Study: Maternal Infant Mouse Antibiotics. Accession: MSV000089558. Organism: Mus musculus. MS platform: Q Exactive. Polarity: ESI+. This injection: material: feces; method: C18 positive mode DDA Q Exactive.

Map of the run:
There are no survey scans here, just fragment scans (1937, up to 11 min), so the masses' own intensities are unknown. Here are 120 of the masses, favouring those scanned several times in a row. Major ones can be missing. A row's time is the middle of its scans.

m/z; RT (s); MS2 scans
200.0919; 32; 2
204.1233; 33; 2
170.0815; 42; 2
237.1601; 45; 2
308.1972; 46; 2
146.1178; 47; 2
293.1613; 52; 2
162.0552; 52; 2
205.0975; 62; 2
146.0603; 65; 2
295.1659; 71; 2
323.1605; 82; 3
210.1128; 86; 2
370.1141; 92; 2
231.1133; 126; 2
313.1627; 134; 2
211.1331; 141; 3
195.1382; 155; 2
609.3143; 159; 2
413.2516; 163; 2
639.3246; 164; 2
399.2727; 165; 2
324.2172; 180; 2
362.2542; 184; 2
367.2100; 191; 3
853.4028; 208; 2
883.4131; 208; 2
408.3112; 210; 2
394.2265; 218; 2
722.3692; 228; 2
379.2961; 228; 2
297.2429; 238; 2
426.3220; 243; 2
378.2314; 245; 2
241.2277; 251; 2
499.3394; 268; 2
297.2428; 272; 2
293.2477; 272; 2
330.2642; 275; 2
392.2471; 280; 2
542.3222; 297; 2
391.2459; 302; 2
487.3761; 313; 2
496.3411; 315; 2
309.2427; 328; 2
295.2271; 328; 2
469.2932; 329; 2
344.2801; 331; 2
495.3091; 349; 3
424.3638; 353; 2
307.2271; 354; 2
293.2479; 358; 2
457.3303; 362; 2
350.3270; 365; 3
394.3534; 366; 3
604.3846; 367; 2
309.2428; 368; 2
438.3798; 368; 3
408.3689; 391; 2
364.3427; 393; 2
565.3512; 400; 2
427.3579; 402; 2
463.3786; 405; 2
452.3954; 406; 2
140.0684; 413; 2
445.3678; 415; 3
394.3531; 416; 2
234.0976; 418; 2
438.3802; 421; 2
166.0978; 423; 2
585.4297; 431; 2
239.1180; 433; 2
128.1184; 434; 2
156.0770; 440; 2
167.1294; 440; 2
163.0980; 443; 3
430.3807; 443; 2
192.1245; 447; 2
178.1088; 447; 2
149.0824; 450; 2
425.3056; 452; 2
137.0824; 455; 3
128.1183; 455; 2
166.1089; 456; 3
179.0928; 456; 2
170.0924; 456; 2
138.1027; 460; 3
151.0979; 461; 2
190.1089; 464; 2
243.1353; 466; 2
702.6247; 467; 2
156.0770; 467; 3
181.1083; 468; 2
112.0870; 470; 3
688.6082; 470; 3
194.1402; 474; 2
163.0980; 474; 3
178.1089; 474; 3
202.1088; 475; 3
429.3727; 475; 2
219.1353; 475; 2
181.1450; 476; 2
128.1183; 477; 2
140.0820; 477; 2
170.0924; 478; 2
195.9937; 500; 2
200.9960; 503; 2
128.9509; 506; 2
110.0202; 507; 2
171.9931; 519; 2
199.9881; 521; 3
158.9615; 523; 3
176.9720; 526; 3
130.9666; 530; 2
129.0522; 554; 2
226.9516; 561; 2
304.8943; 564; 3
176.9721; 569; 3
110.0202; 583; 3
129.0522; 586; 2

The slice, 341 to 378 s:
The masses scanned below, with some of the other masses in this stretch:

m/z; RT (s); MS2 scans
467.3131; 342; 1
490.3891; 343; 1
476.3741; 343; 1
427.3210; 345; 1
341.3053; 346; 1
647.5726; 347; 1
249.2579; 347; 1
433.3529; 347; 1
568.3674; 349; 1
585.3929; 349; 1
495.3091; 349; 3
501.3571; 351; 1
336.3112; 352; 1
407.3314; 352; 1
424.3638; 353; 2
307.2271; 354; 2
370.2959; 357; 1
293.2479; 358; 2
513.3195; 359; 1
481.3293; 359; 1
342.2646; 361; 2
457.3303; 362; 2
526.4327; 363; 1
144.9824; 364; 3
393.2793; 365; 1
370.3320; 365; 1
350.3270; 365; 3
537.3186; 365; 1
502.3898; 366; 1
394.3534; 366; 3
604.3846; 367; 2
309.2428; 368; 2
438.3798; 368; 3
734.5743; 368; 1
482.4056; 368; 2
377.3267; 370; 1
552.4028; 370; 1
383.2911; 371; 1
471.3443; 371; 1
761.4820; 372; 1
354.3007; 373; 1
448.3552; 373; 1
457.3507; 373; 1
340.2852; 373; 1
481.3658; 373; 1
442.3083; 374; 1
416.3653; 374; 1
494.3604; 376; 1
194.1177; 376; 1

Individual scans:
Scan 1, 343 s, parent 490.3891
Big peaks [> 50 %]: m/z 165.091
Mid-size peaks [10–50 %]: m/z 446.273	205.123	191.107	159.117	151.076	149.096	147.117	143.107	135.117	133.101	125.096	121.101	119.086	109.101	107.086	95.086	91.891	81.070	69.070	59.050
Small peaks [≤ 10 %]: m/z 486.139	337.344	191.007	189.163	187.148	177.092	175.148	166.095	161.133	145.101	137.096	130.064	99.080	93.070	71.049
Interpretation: Ion C30H52NO4+, likely [M+NH4]+ of C30H48O4; structure open.
Peak assignments: 205.123: C13H17O2+; 191.107: C12H15O2+; 189.163: C14H21+; 187.148: C14H19+; 177.092: C11H13O2+; 175.148: C13H19+; 165.091: C10H13O2+; 161.133: C12H17+; 159.117: C12H15+; 151.076: C9H11O2+; 149.096: C10H13O+; 147.117: C11H15+; 145.101: C11H13+; 143.107: C8H15O2+; 137.096: C9H13O+; 135.117: C10H15+; 133.101: C10H13+; 125.096: C8H13O+; 121.101: C9H13+; 119.086: C9H11+; 109.101: C8H13+; 107.086: C8H11+; 99.080: C6H11O+; 95.086: C7H11+; 93.070: C7H9+; 81.070: C6H9+; 71.049: C4H7O+; 69.070: C5H9+; 59.050: C3H7O+

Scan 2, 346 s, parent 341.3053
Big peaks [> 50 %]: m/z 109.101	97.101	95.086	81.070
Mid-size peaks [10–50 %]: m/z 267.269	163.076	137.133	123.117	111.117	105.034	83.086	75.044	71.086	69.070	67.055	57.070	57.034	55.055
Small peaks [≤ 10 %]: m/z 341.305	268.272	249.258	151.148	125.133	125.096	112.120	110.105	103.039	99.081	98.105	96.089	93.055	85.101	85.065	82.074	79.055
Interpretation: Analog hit: MG 18:1 | [M+H-H2O]+ | delta +2.0157 | +H2. Ion formula C21H41O3+. The formula is firmer than the structure.
Peak assignments: 341.305: C21H41O3+ (precursor); 267.269: C18H35O+ loss of C3H6O2; 249.258: C18H33+ loss of C3H8O3; 151.148: C11H19+; 137.133: C10H17+; 125.133: C9H17+; 125.096: C8H13O+; 123.117: C9H15+; 111.117: C8H15+; 109.101: C8H13+; 99.081: C6H11O+; 97.101: C7H13+; 95.086: C7H11+; 85.101: C6H13+; 85.065: C5H9O+; 83.086: C6H11+; 81.070: C6H9+; 79.055: C6H7+; 71.086: C5H11+; 69.070: C5H9+; 67.055: C5H7+; 57.070: C4H9+; 57.034: C3H5O+; 55.055: C4H7+

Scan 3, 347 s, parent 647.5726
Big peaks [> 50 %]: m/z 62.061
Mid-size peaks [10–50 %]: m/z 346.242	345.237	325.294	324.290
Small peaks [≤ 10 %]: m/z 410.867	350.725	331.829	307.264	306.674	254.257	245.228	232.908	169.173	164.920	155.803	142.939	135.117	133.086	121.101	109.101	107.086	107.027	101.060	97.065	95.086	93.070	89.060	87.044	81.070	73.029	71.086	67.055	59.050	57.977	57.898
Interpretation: The ion is C40H75N2O4+.
Peak assignments: 324.290: C20H38NO2+; 109.101: C8H13+; 107.086: C8H11+; 95.086: C7H11+; 87.044: C4H7O2+; 81.070: C6H9+; 67.055: C5H7+; 62.061: C2H8NO+; 59.050: C3H7O+

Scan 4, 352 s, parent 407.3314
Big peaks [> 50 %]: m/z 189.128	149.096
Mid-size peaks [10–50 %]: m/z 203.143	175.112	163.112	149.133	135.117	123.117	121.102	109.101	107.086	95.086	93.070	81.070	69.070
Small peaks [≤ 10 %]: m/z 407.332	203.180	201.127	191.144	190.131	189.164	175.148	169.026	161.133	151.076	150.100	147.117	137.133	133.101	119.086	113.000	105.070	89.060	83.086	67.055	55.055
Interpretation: Ion formula probably C29H43O+. This ion alone may not settle the call.
Peak assignments: 407.332: C29H43O+ (precursor); 203.180: C15H23+; 203.143: C14H19O+; 201.127: C14H17O+; 191.144: C13H19O+; 189.164: C14H21+; 189.128: C13H17O+; 175.148: C13H19+; 175.112: C12H15O+; 163.112: C11H15O+; 161.133: C12H17+; 149.133: C11H17+; 149.096: C10H13O+; 147.117: C11H15+; 137.133: C10H17+; 135.117: C10H15+; 133.101: C10H13+; 123.117: C9H15+; 121.102: C9H13+; 119.086: C9H11+; 109.101: C8H13+; 107.086: C8H11+; 105.070: C8H9+; 95.086: C7H11+; 93.070: C7H9+; 83.086: C6H11+; 81.070: C6H9+; 69.070: C5H9+; 67.055: C5H7+; 55.055: C4H7+

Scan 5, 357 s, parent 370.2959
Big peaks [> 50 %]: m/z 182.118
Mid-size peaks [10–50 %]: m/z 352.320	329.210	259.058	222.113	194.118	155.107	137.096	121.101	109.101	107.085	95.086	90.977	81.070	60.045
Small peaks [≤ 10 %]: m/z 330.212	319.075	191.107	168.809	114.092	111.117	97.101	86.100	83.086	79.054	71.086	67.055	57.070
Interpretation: Ion formula probably C21H40NO4+.
Peak assignments: 194.118: C11H16NO2+; 191.107: C12H15O2+; 182.118: C10H16NO2+; 155.107: C9H15O2+; 137.096: C9H13O+; 121.101: C9H13+; 114.092: C6H12NO+; 111.117: C8H15+; 109.101: C8H13+; 107.085: C8H11+; 97.101: C7H13+; 95.086: C7H11+; 83.086: C6H11+; 81.070: C6H9+; 79.054: C6H7+; 71.086: C5H11+; 67.055: C5H7+; 60.045: C2H6NO+; 57.070: C4H9+

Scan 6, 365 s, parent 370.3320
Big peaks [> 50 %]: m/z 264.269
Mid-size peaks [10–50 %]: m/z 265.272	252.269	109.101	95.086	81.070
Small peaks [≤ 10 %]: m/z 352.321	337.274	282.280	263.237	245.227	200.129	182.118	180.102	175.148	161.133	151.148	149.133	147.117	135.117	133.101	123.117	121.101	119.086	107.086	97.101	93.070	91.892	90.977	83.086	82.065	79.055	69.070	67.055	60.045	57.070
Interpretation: Ion C22H44NO3+, likely [M+H]+ of C22H43NO3; structure open. Class: Sphingolipids.
Peak assignments: 352.321: C22H42NO2+ loss of H2O; 282.280: C18H36NO+ loss of C4H8O2; 264.269: C18H34N+; 252.269: C17H34N+; 200.129: C10H18NO3+; 182.118: C10H16NO2+; 149.133: C11H17+; 147.117: C11H15+; 135.117: C10H15+; 133.101: C10H13+; 123.117: C9H15+; 121.101: C9H13+; 119.086: C9H11+; 109.101: C8H13+; 107.086: C8H11+; 95.086: C7H11+; 83.086: C6H11+; 82.065: C5H8N+; 81.070: C6H9+; 67.055: C5H7+; 60.045: C2H6NO+; 57.070: C4H9+

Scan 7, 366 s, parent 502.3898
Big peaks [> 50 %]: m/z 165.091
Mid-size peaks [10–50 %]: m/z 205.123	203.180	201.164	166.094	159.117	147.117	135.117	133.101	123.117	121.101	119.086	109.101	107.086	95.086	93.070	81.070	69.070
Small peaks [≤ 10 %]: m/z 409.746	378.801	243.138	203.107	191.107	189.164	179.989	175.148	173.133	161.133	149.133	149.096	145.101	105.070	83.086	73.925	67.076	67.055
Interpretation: The ion is C31H52NO4+. Class: Prenol lipids.
Peak assignments: 243.138: C16H19O2+; 205.123: C13H17O2+; 203.180: C15H23+; 203.107: C13H15O2+; 201.164: C15H21+; 191.107: C12H15O2+; 189.164: C14H21+; 175.148: C13H19+; 173.133: C13H17+; 165.091: C10H13O2+; 161.133: C12H17+; 159.117: C12H15+; 149.133: C11H17+; 149.096: C10H13O+; 147.117: C11H15+; 145.101: C11H13+; 135.117: C10H15+; 133.101: C10H13+; 123.117: C9H15+; 121.101: C9H13+; 119.086: C9H11+; 109.101: C8H13+; 107.086: C8H11+; 105.070: C8H9+; 95.086: C7H11+; 93.070: C7H9+; 83.086: C6H11+; 81.070: C6H9+; 69.070: C5H9+; 67.055: C5H7+

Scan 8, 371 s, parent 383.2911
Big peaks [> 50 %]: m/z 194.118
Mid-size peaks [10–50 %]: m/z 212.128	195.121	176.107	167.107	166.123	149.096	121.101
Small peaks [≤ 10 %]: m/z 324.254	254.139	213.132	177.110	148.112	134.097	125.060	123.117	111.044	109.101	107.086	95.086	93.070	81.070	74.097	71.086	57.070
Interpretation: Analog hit: a known compound | CC(=O)OCCc1ccc(OCC(O)CNC(C)(C)C)cc1 | [M+NH4]+ | delta +56.0626 | +C4H8. Ion C21H39N2O4+, neutral C21H35NO4. The scaffold is a hypothesis.
Peak assignments: 324.254: C19H34NO3+ loss of C2H5NO; 212.128: C11H18NO3+; 194.118: C11H16NO2+; 176.107: C11H14NO+; 167.107: C10H15O2+; 166.123: C10H16NO+; 149.096: C10H13O+; 148.112: C10H14N+; 134.097: C9H12N+; 125.060: C7H9O2+; 123.117: C9H15+; 121.101: C9H13+; 111.044: C6H7O2+; 107.086: C8H11+; 95.086: C7H11+; 93.070: C7H9+; 81.070: C6H9+; 57.070: C4H9+

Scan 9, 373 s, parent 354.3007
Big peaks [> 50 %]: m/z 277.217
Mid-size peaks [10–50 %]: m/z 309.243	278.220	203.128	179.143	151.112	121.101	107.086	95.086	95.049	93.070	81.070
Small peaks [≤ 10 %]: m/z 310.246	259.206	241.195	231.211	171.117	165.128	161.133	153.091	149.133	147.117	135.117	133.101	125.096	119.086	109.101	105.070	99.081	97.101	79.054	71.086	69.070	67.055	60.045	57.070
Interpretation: Ion C21H40NO3+, likely [M+NH4]+ of C21H36O3; structure open.
Peak assignments: 309.243: C19H33O3+ loss of C2H7N; 277.217: C18H29O2+; 259.206: C18H27O+; 241.195: C18H25+; 179.143: C12H19O+; 171.117: C13H15+; 165.128: C11H17O+; 161.133: C12H17+; 153.091: C9H13O2+; 151.112: C10H15O+; 149.133: C11H17+; 147.117: C11H15+; 135.117: C10H15+; 133.101: C10H13+; 125.096: C8H13O+; 121.101: C9H13+; 119.086: C9H11+; 109.101: C8H13+; 107.086: C8H11+; 105.070: C8H9+; 99.081: C6H11O+; 97.101: C7H13+; 95.086: C7H11+; 95.049: C6H7O+; 93.070: C7H9+; 81.070: C6H9+; 79.054: C6H7+; 71.086: C5H11+; 69.070: C5H9+; 67.055: C5H7+; 57.070: C4H9+
Structure candidates for C21H36O3 [M+NH4]+, most likely first: 0.07 CCCCCc1ccc(CCCCCCCCCCCC(=O)O)o1 (in silico); 0.07 propan-2-yl 9-(5-pentylfuran-2-yl)nonanoate, CCCCCc1ccc(CCCCCCCCC(=O)OC(C)C)o1; 0.86 other

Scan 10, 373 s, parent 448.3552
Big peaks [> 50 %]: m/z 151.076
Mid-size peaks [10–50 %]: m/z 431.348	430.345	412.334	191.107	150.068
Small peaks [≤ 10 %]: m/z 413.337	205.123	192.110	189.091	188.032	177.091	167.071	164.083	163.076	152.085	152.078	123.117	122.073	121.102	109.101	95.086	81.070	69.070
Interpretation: Mass differences fit H2O to 430.345, 2 H2O to 412.334. By mass alone: 151.076 C9H11O2+. Tentative formulas, best first: C24H51NO4P+ 0.46; C26H46N3O3+ 0.09.

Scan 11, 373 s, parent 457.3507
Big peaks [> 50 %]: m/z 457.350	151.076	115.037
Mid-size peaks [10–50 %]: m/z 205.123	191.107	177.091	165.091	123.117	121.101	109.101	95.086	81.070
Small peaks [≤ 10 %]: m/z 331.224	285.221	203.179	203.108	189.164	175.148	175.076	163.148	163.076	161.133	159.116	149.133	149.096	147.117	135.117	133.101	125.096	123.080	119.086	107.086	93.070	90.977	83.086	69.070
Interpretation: By mass alone: 165.091 C10H13O2+, 163.148 C12H19+, 151.076 C9H11O2+, 149.133 C11H17+, 149.096 C10H13O+, 147.117 C11H15+, 135.117 C10H15+, 133.101 C10H13+, 125.096 C8H13O+, 123.117 C9H15+, 123.080 C8H11O+, 121.101 C9H13+, 119.086 C9H11+, 109.101 C8H13+, 107.086 C8H11+, 95.086 C7H11+, 93.070 C7H9+, 83.086 C6H11+, 81.070 C6H9+, 69.070 C5H9+.

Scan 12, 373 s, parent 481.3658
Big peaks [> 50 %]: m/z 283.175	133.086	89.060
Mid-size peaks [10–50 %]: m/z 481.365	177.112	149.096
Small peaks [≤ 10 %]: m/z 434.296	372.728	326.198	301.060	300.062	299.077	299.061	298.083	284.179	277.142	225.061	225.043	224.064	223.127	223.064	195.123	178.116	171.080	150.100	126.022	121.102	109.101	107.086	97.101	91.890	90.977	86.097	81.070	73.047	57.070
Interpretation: Ion C30H50NaO3+, likely [M+Na]+ of C30H50O3; structure open. Class: Prenol lipids. This ion alone may not settle the call.
Peak assignments: 481.365: C30H50NaO3+ (precursor); 171.080: C12H11O+; 149.096: C10H13O+; 81.070: C6H9+

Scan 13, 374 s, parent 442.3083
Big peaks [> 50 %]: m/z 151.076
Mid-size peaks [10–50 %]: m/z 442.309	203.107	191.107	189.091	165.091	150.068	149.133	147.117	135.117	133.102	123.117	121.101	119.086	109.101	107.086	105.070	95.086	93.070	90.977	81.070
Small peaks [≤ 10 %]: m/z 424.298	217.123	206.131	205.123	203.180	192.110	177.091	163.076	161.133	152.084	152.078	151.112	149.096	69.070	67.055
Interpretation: Tentative formulas, best first: C24H45NO4P+ 0.62. Top candidate: [M+H]+ of C24H44NO4P. Assuming C24H45NO4P+: peaks explained: 424.298 C24H43NO3P+, 203.180 C15H23+, 161.133 C12H17+, 151.112 C10H15O+, 149.133 C11H17+, 149.096 C10H13O+, 147.117 C11H15+, 135.117 C10H15+, 133.102 C10H13+, 123.117 C9H15+, 121.101 C9H13+, 119.086 C9H11+, 109.101 C8H13+, 107.086 C8H11+, 105.070 C8H9+, 95.086 C7H11+, 93.070 C7H9+, 81.070 C6H9+, 69.070 C5H9+, 67.055 C5H7+.

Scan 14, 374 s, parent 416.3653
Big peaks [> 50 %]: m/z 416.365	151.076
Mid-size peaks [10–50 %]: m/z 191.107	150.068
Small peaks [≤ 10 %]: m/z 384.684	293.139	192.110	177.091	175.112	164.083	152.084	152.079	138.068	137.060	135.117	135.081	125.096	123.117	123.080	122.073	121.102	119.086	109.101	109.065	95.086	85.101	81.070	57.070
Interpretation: By mass alone: 151.076 C9H11O2+, 119.086 C9H11+, 95.086 C7H11+.

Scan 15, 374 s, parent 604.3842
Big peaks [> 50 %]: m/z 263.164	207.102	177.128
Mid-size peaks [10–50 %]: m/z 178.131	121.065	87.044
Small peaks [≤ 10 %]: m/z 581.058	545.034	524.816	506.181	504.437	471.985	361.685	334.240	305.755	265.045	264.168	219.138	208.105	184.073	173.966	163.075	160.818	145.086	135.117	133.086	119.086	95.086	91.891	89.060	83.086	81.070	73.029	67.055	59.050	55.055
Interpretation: Likely Cc1cc(CCC(=O)OCCOCCOCCOC(=O)CCc2cc(C)c(O)c(C(C)(C)C)c2)cc(C(C)(C)C)c1O (C34H50O8, [M+NH4]+). Class: Benzene and substituted derivatives.
Peak assignments: 263.164: C16H23O3+ (piece *CCOC(=O)CCc1cc(C)c(O)c(C(C)(C)C)c1); 219.138: C14H19O2+ (piece *C(=O)CCc1cc(C)c(O)c(C(C)(C)C)c1); 207.102: C12H15O3+; 177.128: C12H17O+ (piece *Cc1cc(C)c(O)c(C(C)(C)C)c1); 163.075: C10H11O2+; 145.086: C7H13O3+; 121.065: C8H9O+; 119.086: C9H11+; 95.086: C7H11+; 87.044: C4H7O2+; 81.070: C6H9+; 59.050: C3H7O+
Structure candidates for C34H50O8 [M+NH4]+, most likely first: 0.83 Cc1cc(CCC(=O)OCCOCCOCCOC(=O)CCc2cc(C)c(O)c(C(C)(C)C)c2)cc(C(C)(C)C)c1O; 0.17 other

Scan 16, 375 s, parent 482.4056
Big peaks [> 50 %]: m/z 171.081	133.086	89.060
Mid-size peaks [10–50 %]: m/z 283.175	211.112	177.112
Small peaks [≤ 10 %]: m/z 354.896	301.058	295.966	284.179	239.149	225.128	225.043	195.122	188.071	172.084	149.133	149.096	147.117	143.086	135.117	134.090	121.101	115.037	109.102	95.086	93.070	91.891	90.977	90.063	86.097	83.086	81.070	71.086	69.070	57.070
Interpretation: Ion C25H56NO7+, likely [M+NH4]+ of C25H52O7; structure open. Class: Organooxygen compounds. A better scan would help confirm this.
Peak assignments: 283.175: C12H27O7+; 195.122: C8H19O5+; 135.117: C10H15+; 121.101: C9H13+; 95.086: C7H11+; 93.070: C7H9+; 81.070: C6H9+; 57.070: C4H9+
Structure candidates for C25H52O7 [M+NH4]+, most likely first: 0.22 CCCCCCCCCCCCCOCCOCCOCCOCCOCCOCCO; 0.06 CCCCCCCCCCCC(C)OCCOCCOCCOCCOCCOCCO (in silico); 0.72 other

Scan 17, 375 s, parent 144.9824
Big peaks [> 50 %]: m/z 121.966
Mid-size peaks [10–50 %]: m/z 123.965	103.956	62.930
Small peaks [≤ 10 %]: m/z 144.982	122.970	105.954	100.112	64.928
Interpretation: Likely inorganic or metal-containing ion.

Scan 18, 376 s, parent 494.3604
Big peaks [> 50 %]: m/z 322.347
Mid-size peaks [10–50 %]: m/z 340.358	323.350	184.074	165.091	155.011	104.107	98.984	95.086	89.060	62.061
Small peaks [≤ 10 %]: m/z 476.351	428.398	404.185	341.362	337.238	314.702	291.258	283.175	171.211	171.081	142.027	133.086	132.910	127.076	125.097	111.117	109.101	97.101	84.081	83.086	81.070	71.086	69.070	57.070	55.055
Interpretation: A weak lead: LPE O-20:1, C25H52NO6P, [M+H]+.
Peak assignments: 476.351: C25H51NO5P+ loss of H2O; 340.358: C22H46NO+; 322.347: C22H44N+; 184.074: C5H15NO4P+; 171.211: C12H27+; 171.081: C12H11O+; 165.091: C10H13O2+; 155.011: C3H8O5P+; 142.027: C2H9NO4P+; 127.076: C7H11O2+; 125.097: C8H13O+; 111.117: C8H15+; 109.101: C8H13+; 104.107: C5H14NO+; 98.984: H4O4P+; 97.101: C7H13+; 95.086: C7H11+; 84.081: C5H10N+; 83.086: C6H11+; 81.070: C6H9+; 71.086: C5H11+; 69.070: C5H9+; 62.061: C2H8NO+; 57.070: C4H9+; 55.055: C4H7+

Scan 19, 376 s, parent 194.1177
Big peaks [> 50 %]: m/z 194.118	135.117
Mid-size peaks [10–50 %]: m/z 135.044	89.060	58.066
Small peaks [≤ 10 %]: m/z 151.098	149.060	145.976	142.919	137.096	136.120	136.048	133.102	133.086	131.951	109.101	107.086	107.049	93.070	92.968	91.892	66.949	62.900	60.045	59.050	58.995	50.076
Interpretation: Ion formula probably C11H16NO2+.
Peak assignments: 194.118: C11H16NO2+ (precursor); 135.117: C10H15+ loss of CHNO2; 135.044: C8H7O2+ loss of C3H9N; 107.086: C8H11+ loss of C3H5NO2; 107.049: C7H7O+ loss of C4H9NO; 93.070: C7H9+; 60.045: C2H6NO+; 59.050: C3H7O+; 58.066: C3H8N+

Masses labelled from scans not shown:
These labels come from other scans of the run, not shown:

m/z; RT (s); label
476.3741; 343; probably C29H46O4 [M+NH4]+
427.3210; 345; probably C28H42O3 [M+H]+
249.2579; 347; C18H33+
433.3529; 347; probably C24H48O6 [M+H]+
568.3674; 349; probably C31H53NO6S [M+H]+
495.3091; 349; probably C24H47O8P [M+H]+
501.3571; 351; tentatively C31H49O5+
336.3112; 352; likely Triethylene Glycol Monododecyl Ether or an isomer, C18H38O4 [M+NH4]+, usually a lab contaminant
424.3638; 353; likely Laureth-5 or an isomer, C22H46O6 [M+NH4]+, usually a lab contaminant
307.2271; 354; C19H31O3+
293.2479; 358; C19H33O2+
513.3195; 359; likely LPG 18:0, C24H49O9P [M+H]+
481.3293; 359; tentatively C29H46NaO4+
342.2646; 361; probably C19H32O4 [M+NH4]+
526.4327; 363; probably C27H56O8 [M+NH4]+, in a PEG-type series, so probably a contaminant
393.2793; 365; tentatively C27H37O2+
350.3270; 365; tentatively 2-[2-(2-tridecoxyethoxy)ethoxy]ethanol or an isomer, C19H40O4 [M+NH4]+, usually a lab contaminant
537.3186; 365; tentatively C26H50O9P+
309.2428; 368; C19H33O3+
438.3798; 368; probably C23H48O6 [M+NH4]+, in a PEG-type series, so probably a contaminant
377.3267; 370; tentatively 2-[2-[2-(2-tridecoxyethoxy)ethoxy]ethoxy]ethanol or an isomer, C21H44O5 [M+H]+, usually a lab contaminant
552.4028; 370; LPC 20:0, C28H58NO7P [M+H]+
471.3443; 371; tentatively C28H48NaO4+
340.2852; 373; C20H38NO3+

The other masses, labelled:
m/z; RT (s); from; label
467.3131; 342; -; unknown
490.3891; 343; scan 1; probably C30H48O4 [M+NH4]+
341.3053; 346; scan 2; C21H41O3+
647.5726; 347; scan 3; C40H75N2O4+
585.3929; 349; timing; probably [M+NH4]+ of the molecule that gives 568.3674 (C31H53NO6S)
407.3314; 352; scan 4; tentatively C29H43O+
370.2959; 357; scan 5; tentatively C21H40NO4+
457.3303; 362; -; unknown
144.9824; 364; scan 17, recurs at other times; probably an inorganic or metal-containing ion (perhaps background, or a peak's tail)
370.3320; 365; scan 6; probably C22H43NO3 [M+H]+
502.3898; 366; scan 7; C31H52NO4+
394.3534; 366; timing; probably [M+NH4]+ of the molecule that gives 377.3267 (C21H44O5), usually a lab contaminant
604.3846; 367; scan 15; likely Cc1cc(CCC(=O)OCCOCCOCCOC(=O)CCc2cc(C)c(O)c(C(C)(C)C)c2)cc(C(C)(C)C)c1O, C34H50O8 [M+NH4]+, usually a lab contaminant
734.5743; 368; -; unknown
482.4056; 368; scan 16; probably C25H52O7 [M+NH4]+, in a PEG-type series, so probably a contaminant
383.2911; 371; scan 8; probably C21H35NO4 [M+NH4]+
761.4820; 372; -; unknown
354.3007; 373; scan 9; probably C21H36O3 [M+NH4]+
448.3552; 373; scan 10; unknown
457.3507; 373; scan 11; unknown
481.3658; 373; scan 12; probably C30H50O3 [M+Na]+
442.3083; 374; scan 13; unknown
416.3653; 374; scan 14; unknown
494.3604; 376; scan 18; tentatively LPE O-20:1, C25H52NO6P [M+H]+
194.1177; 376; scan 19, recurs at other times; tentatively C11H16NO2+ (perhaps background, or a peak's tail)

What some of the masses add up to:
- At 349 s, 2 masses probably come from one molecule, C31H53NO6S: 568.3674 [M+H]+ and 585.3929 [M+NH4]+.
- At 370 s, 2 masses probably come from one molecule, tentatively 2-[2-[2-(2-tridecoxyethoxy)ethoxy]ethoxy]ethanol or an isomer (C21H44O5), usually a lab contaminant: 377.3267 [M+H]+ and 394.3534 [M+NH4]+.